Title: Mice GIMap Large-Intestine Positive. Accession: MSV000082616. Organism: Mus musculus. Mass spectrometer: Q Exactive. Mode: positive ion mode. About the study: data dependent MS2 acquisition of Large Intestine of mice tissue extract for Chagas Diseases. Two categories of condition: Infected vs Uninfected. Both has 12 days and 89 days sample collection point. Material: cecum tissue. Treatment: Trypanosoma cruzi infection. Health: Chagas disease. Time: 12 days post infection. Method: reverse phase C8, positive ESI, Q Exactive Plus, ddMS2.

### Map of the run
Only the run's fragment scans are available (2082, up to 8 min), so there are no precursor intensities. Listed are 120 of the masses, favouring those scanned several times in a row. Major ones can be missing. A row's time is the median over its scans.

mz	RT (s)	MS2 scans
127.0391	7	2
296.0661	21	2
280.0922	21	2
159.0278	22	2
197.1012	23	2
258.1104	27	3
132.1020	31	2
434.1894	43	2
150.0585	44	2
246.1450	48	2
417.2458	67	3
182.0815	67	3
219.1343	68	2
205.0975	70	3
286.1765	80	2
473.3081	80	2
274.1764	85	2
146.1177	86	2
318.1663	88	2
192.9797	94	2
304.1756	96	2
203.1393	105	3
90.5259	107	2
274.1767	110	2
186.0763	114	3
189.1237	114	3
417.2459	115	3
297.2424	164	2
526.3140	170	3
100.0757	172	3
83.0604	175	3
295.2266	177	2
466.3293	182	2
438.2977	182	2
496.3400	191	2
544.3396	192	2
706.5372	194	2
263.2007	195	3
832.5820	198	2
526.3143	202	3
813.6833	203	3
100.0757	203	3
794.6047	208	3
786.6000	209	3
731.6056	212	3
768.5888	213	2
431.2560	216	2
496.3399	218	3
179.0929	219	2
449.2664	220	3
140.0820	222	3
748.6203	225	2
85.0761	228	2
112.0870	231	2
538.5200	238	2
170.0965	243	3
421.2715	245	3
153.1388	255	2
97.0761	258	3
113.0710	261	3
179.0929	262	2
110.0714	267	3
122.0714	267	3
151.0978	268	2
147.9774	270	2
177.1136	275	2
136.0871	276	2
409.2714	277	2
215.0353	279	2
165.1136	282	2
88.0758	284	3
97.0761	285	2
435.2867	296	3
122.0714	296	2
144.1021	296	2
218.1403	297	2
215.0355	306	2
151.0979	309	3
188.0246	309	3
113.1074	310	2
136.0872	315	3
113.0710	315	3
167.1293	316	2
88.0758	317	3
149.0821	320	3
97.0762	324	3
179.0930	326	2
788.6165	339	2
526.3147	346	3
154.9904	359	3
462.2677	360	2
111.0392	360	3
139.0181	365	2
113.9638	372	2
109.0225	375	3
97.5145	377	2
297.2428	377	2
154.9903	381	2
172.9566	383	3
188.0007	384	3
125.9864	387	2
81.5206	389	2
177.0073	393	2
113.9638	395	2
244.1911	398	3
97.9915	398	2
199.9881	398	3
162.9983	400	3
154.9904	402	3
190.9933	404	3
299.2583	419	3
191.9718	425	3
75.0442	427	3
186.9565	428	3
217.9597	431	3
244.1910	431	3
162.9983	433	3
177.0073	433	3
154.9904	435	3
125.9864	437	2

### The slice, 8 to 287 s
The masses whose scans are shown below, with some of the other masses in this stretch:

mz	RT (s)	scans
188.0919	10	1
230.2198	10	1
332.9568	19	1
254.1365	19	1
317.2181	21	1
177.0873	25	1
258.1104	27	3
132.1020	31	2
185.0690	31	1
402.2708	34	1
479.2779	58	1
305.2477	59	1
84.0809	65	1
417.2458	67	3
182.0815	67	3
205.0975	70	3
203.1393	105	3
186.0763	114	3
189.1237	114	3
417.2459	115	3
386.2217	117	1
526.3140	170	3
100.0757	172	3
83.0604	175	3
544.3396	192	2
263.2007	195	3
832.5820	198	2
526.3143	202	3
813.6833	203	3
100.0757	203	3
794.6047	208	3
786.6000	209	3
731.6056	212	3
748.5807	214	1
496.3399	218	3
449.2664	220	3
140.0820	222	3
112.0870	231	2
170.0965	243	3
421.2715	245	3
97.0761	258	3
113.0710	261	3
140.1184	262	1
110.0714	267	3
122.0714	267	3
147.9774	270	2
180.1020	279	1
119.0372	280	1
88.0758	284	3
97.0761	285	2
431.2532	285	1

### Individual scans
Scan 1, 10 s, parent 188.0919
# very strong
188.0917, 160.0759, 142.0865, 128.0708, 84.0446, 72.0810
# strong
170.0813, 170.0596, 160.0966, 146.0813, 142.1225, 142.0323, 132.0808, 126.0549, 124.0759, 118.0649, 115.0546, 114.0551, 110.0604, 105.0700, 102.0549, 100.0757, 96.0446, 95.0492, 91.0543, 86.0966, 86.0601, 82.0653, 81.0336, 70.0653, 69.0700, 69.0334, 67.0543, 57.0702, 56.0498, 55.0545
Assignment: Ion formula C8H14NO4+; adduct and structure open. Estimated probability 0.98.
Assigned peaks:
188.0917 C8H14NO4+ precursor
170.0813 C8H12NO3+ (H2O lost)
160.0966 C7H14NO3+ (CO lost)
146.0813 C6H12NO3+ (C2H2O lost)
142.0865 C7H12NO2+ (CH2O2 lost)
128.0708 C6H10NO2+ (C2H4O2 lost)
126.0549 C6H8NO2+ (C2H6O2 lost)
124.0759 C7H10NO+ (CH2O2 + H2O lost)
114.0551 C5H8NO2+ (C3H6O2 lost)
110.0604 C6H8NO+ (C2H6O3 lost)
102.0549 C4H8NO2+ (C4H6O2 lost)
100.0757 C5H10NO+ (C3H4O3 lost)
96.0446 C5H6NO+ (C3H8O3 lost)
95.0492 C6H7O+ (C2H7NO3 lost)
91.0543 C7H7+
86.0966 C5H12N+ (C3H2O4 lost)
86.0601 C4H8NO+ (C4H6O3 lost)
84.0446 C4H6NO+ (C4H8O3 lost)
82.0653 C5H8N+ (C3H6O4 lost)
81.0336 C5H5O+ (C3H9NO3 lost)
72.0810 C4H10N+ (C4H4O4 lost)
70.0653 C4H8N+ (C4H6O4 lost)
69.0700 C5H9+ (C3H5NO4 lost)
69.0334 C4H5O+ (C4H9NO3 lost)
67.0543 C5H7+ (C3H7NO4 lost)
57.0702 C4H9+ (C4H5NO4 lost)
56.0498 C3H6N+ (C5H8O4 lost)
55.0545 C4H7+ (C4H7NO4 lost)

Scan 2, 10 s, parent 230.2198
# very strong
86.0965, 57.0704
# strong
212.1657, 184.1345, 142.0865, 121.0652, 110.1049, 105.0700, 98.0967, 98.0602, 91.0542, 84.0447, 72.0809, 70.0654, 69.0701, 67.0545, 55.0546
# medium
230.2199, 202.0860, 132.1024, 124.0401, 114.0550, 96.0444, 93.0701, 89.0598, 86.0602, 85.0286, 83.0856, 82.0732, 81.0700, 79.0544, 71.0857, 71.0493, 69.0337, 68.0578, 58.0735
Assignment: Formula: undetermined. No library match.

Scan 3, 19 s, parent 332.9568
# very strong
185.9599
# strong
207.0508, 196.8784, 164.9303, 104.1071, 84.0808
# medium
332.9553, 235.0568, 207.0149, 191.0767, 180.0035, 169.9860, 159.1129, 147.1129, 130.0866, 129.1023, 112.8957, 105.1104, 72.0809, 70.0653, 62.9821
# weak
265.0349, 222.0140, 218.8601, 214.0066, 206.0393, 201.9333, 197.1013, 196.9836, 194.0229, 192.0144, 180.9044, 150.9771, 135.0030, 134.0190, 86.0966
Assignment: Low-mass fragments fit 129.1023 C6H13N2O+, 104.1071 C5H14NO+, 84.0808 C5H10N+, 72.0809 C4H10N+, 70.0653 C4H8N+. Often a marker: 104.1071 (choline), 84.0808 (lysine or pipecolate immonium); isomers are possible. Formula: undetermined. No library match.

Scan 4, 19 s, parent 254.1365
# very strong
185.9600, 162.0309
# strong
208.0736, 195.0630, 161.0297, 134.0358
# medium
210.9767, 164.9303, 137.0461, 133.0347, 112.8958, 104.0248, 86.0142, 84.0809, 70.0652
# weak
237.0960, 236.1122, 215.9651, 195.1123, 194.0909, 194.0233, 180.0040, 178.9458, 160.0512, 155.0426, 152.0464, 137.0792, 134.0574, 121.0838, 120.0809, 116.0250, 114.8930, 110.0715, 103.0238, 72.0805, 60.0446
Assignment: Ion formula C11H21NNaO4+; adduct and structure open. This ion alone may not settle the call. Much of the strong signal is not assigned to this ion.

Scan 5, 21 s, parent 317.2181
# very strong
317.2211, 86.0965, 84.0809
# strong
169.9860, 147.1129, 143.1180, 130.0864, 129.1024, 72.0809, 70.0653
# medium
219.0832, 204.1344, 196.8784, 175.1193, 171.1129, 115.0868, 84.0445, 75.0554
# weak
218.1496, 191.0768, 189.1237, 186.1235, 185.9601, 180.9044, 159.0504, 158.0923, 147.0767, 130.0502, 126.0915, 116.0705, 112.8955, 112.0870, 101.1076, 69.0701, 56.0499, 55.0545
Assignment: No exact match. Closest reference: isoleucylisoleucyllysine, CCC(C)C(N)C(=O)NC(C(=O)NC(CCCCN)C(=O)O)C(C)CC ([M+H]+ 373.2809), shifted by -56.0626 (-C4H8). So [M+H]+ of C14H28N4O4. The formula is firmer than the structure.
Assigned peaks:
317.2211 C14H29N4O4+ precursor
204.1344 C8H18N3O3+ (C6H11NO lost)
186.1235 C8H16N3O2+ (C6H13NO2 lost)
171.1129 C8H15N2O2+ (C6H14N2O2 lost)
147.1129 C6H15N2O2+ (C8H14N2O2 lost)
143.1180 C7H15N2O+ (C7H14N2O3 lost)
130.0864 C6H12NO2+ (C8H17N3O2 lost)
130.0502 C5H8NO3+ (C9H21N3O lost)
129.1024 C6H13N2O+ (C8H16N2O3 lost)
116.0705 C5H10NO2+
101.1076 C5H13N2+
86.0965 C5H12N+
84.0809 C5H10N+
84.0445 C4H6NO+
72.0809 C4H10N+
70.0653 C4H8N+

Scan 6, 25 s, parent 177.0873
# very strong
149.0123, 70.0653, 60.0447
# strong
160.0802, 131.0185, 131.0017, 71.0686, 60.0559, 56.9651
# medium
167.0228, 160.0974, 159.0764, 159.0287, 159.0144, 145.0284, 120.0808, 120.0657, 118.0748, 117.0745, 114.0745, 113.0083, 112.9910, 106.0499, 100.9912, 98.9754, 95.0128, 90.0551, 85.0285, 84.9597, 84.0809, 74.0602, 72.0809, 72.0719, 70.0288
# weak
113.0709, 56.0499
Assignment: Ion C6H13N2O4+, likely [M+H]+ of C6H12N2O4; structure open.

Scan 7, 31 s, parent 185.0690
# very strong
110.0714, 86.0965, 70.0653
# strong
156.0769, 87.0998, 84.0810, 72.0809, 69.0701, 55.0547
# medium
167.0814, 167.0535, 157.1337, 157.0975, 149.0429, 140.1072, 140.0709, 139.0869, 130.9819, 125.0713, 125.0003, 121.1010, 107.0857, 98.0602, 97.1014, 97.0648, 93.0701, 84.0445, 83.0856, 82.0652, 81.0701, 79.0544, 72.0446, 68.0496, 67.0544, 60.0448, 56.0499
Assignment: Low-mass fragments fit 140.0709 C7H10NO2+, 110.0714 C5H8N3+, 93.0701 C7H9+, 84.0445 C4H6NO+, 82.0652 C5H8N+, 81.0701 C6H9+, 79.0544 C6H7+, 72.0809 C4H10N+, 72.0446 C3H6NO+, 70.0653 C4H8N+, 69.0701 C5H9+, 68.0496 C4H6N+, 67.0544 C5H7+, 60.0448 C2H6NO+, 56.0499 C3H6N+, 55.0547 C4H7+. Often a marker: 110.0714 (histidine immonium), 70.0653 (proline immonium); isomers are possible. Formula: undetermined. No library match.

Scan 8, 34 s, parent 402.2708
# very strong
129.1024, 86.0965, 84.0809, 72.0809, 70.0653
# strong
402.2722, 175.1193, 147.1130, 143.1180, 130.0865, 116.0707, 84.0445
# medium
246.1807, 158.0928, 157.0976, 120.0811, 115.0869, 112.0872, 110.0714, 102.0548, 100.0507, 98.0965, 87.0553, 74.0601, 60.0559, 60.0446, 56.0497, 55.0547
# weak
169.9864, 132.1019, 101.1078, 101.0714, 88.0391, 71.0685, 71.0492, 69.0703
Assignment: Ion C18H36N5O5+, likely [M+H]+ of C18H35N5O5; structure open. Estimated probability 0.97.
Assigned peaks:
402.2722 C18H36N5O5+ precursor
246.1807 C11H24N3O3+ (C7H12N2O2 lost)
175.1193 C6H15N4O2+
158.0928 C6H12N3O2+
157.0976 C7H13N2O2+
147.1130 C6H15N2O2+
143.1180 C7H15N2O+
130.0865 C6H12NO2+
129.1024 C6H13N2O+
120.0811 C8H10N+
116.0707 C5H10NO2+
115.0869 C5H11N2O+
112.0872 C5H10N3+
110.0714 C5H8N3+
102.0548 C4H8NO2+
100.0507 C3H6N3O+
98.0965 C6H12N+
87.0553 C3H7N2O+
86.0965 C5H12N+
84.0809 C5H10N+
84.0445 C4H6NO+
74.0601 C3H8NO+
72.0809 C4H10N+
70.0653 C4H8N+
60.0446 C2H6NO+
56.0497 C3H6N+
55.0547 C4H7+

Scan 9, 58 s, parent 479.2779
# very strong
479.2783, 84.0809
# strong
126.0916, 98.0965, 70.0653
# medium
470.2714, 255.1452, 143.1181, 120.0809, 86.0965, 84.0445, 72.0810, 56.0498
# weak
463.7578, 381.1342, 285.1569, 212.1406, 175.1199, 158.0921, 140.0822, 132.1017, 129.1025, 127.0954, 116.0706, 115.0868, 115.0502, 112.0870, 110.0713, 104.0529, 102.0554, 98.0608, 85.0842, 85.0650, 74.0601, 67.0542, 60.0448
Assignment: Low-mass fragments fit 143.1181 C7H15N2O+, 126.0916 C7H12NO+, 120.0809 C8H10N+, 98.0965 C6H12N+, 86.0965 C5H12N+, 84.0809 C5H10N+, 72.0810 C4H10N+, 70.0653 C4H8N+, 56.0498 C3H6N+. Often a marker: 84.0809 (lysine or pipecolate immonium), 70.0653 (proline immonium); isomers are possible. Formula: undetermined. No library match.

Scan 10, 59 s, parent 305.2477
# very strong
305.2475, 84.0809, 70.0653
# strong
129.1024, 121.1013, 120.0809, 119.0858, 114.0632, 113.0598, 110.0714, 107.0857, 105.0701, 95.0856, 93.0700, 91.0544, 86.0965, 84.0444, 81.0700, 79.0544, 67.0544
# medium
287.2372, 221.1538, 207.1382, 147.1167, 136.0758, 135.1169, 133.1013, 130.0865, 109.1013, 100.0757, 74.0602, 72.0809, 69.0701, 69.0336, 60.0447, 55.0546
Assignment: Neutral losses: H2O to 287.2372. Low-mass fragments fit 147.1167 C11H15+, 135.1169 C10H15+, 133.1013 C10H13+, 121.1013 C9H13+, 119.0858 C9H11+, 113.0598 C6H9O2+, 109.1013 C8H13+, 107.0857 C8H11+, 105.0701 C8H9+, 100.0757 C5H10NO+, 95.0856 C7H11+, 93.0700 C7H9+, 91.0544 C7H7+, 86.0965 C5H12N+, 84.0809 C5H10N+, 84.0444 C4H6NO+, 81.0700 C6H9+, 79.0544 C6H7+, 74.0602 C3H8NO+, 72.0809 C4H10N+, 70.0653 C4H8N+, 69.0701 C5H9+, 69.0336 C4H5O+, 67.0544 C5H7+, 60.0447 C2H6NO+, 55.0546 C4H7+. Often a marker: 91.0544 (benzyl or tropylium), 86.0965 (leucine or isoleucine immonium), 84.0809 (lysine or pipecolate immonium); isomers are possible. Formula: undetermined. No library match.

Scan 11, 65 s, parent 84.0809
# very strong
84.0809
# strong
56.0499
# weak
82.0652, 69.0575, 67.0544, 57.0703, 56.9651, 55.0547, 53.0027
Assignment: Ion formula C5H10N+; adduct and structure open. This scan alone may not settle the call. Estimated probability 0.98.
Assigned peaks:
84.0809 C5H10N+ precursor
67.0544 C5H7+ (NH3 lost)
56.0499 C3H6N+ (C2H4 lost)
55.0547 C4H7+ (CH3N lost)

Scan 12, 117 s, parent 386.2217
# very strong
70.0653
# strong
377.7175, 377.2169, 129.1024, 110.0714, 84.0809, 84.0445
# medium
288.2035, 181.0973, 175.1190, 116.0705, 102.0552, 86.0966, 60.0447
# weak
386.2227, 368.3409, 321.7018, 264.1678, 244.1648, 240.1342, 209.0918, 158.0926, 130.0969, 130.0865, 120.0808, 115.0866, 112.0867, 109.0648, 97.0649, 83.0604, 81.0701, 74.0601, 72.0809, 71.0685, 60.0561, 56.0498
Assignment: Low-mass fragments fit 129.1024 C6H13N2O+, 116.0705 C5H10NO2+, 110.0714 C5H8N3+, 102.0552 C4H8NO2+, 86.0966 C5H12N+, 84.0809 C5H10N+, 84.0445 C4H6NO+, 70.0653 C4H8N+, 60.0447 C2H6NO+. Often a marker: 110.0714 (histidine immonium), 84.0809 (lysine or pipecolate immonium), 84.0445 (glutamate or glutamine fragment); isomers are possible. Formula: undetermined. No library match.

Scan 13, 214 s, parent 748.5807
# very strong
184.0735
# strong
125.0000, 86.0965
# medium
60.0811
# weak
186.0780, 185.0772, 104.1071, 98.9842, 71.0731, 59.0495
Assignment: Low-mass fragments fit 86.0965 C5H12N+, 60.0811 C3H10N+. Formula: undetermined. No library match.

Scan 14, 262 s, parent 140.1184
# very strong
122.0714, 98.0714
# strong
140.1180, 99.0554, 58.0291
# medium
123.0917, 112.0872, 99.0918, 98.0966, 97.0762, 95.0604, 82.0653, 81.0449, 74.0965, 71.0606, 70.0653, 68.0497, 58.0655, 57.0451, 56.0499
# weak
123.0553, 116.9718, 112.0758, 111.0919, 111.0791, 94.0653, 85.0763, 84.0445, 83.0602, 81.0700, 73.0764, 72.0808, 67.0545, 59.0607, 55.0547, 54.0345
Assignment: Ion C7H14N3+, likely [M+H]+ of C7H13N3; structure open. Estimated probability 0.86.
Assigned peaks:
140.1180 C7H14N3+ precursor
123.0917 C7H11N2+ (NH3 lost)
112.0872 C5H10N3+ (C2H4 lost)
99.0918 C5H11N2+ (C2H3N lost)
98.0966 C6H12N+ (CH2N2 lost)
98.0714 C4H8N3+ (C3H6 lost)
97.0762 C5H9N2+ (C2H5N lost)
95.0604 C5H7N2+ (C2H7N lost)
82.0653 C5H8N+ (C2H6N2 lost)
81.0449 C4H5N2+ (C3H9N lost)
74.0965 C4H12N+ (C3H2N2 lost)
71.0606 C3H7N2+ (C4H7N lost)
70.0653 C4H8N+ (C3H6N2 lost)
68.0497 C4H6N+ (C3H8N2 lost)
58.0655 C3H8N+ (C4H6N2 lost)
57.0451 C2H5N2+ (C5H9N lost)
56.0499 C3H6N+ (C4H8N2 lost)

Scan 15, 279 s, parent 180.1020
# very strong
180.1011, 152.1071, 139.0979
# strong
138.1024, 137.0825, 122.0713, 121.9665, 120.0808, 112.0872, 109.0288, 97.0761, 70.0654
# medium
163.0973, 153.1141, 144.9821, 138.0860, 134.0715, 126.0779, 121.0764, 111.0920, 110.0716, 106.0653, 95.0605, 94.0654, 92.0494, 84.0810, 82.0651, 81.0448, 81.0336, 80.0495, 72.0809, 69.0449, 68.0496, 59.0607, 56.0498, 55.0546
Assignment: Ion formula C10H14NO2+; adduct and structure open.

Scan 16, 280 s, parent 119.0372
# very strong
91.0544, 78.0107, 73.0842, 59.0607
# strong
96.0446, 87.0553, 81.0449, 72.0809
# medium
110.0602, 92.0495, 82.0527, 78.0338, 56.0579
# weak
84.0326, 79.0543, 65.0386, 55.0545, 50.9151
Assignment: Low-mass fragments fit 78.0338 C5H4N+, 59.0607 C2H7N2+. Formula: undetermined. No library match.

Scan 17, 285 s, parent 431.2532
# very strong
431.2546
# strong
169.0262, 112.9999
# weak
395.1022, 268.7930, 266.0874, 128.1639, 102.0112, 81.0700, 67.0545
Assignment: Ion formula probably C20H41NaO6P+. This scan alone may not settle the call. Estimated probability 0.71.
Assigned peaks:
431.2546 C20H41NaO6P+ precursor
81.0700 C6H9+
67.0545 C5H7+
Chance of each structure for C20H41O6P [M+Na]+:
CCCCCCCCCCCCCCCC1OCC(COP(=O)(O)OC)O1 (in silico): 0.11
none of these: 0.89

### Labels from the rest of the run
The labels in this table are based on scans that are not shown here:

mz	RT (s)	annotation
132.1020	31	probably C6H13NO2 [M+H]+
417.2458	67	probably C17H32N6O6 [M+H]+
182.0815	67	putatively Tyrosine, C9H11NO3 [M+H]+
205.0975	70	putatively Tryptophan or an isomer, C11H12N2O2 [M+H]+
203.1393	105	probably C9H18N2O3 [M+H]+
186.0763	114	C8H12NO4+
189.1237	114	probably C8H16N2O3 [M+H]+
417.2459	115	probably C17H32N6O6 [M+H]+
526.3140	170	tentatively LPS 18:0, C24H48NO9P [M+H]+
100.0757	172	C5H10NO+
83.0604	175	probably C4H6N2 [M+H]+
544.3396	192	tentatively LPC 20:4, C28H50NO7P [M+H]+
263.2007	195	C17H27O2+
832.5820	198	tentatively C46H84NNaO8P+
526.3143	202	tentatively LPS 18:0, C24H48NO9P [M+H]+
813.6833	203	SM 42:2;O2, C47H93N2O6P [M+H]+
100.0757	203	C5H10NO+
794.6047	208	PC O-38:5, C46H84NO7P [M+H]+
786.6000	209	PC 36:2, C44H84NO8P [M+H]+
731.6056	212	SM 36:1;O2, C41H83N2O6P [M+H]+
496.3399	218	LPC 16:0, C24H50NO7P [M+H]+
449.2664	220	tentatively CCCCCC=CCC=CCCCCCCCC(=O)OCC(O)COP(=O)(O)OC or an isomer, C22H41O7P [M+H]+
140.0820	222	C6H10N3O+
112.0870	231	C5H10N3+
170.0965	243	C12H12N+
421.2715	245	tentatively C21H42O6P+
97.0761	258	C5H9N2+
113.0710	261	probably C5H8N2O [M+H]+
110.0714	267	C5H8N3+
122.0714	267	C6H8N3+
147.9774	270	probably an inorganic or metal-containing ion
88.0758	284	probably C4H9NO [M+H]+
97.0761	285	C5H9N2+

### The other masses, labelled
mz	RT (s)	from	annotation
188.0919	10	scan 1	C8H14NO4+
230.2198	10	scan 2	unknown
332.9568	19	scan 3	unknown
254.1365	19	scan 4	probably C11H21NNaO4+ (the spectrum may be mixed)
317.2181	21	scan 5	probably C14H28N4O4 [M+H]+
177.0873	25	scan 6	probably C6H12N2O4 [M+H]+
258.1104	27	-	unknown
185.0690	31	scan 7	unknown
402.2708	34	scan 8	probably C18H35N5O5 [M+H]+
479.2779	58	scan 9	unknown
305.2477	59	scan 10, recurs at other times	unknown (perhaps background, or a peak's tail)
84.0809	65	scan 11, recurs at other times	probably C5H10N+ (perhaps background, or a peak's tail)
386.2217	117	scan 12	unknown
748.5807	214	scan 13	unknown
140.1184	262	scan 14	probably C7H13N3 [M+H]+
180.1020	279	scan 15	probably C10H14NO2+
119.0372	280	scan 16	unknown
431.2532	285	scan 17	tentatively C20H41NaO6P+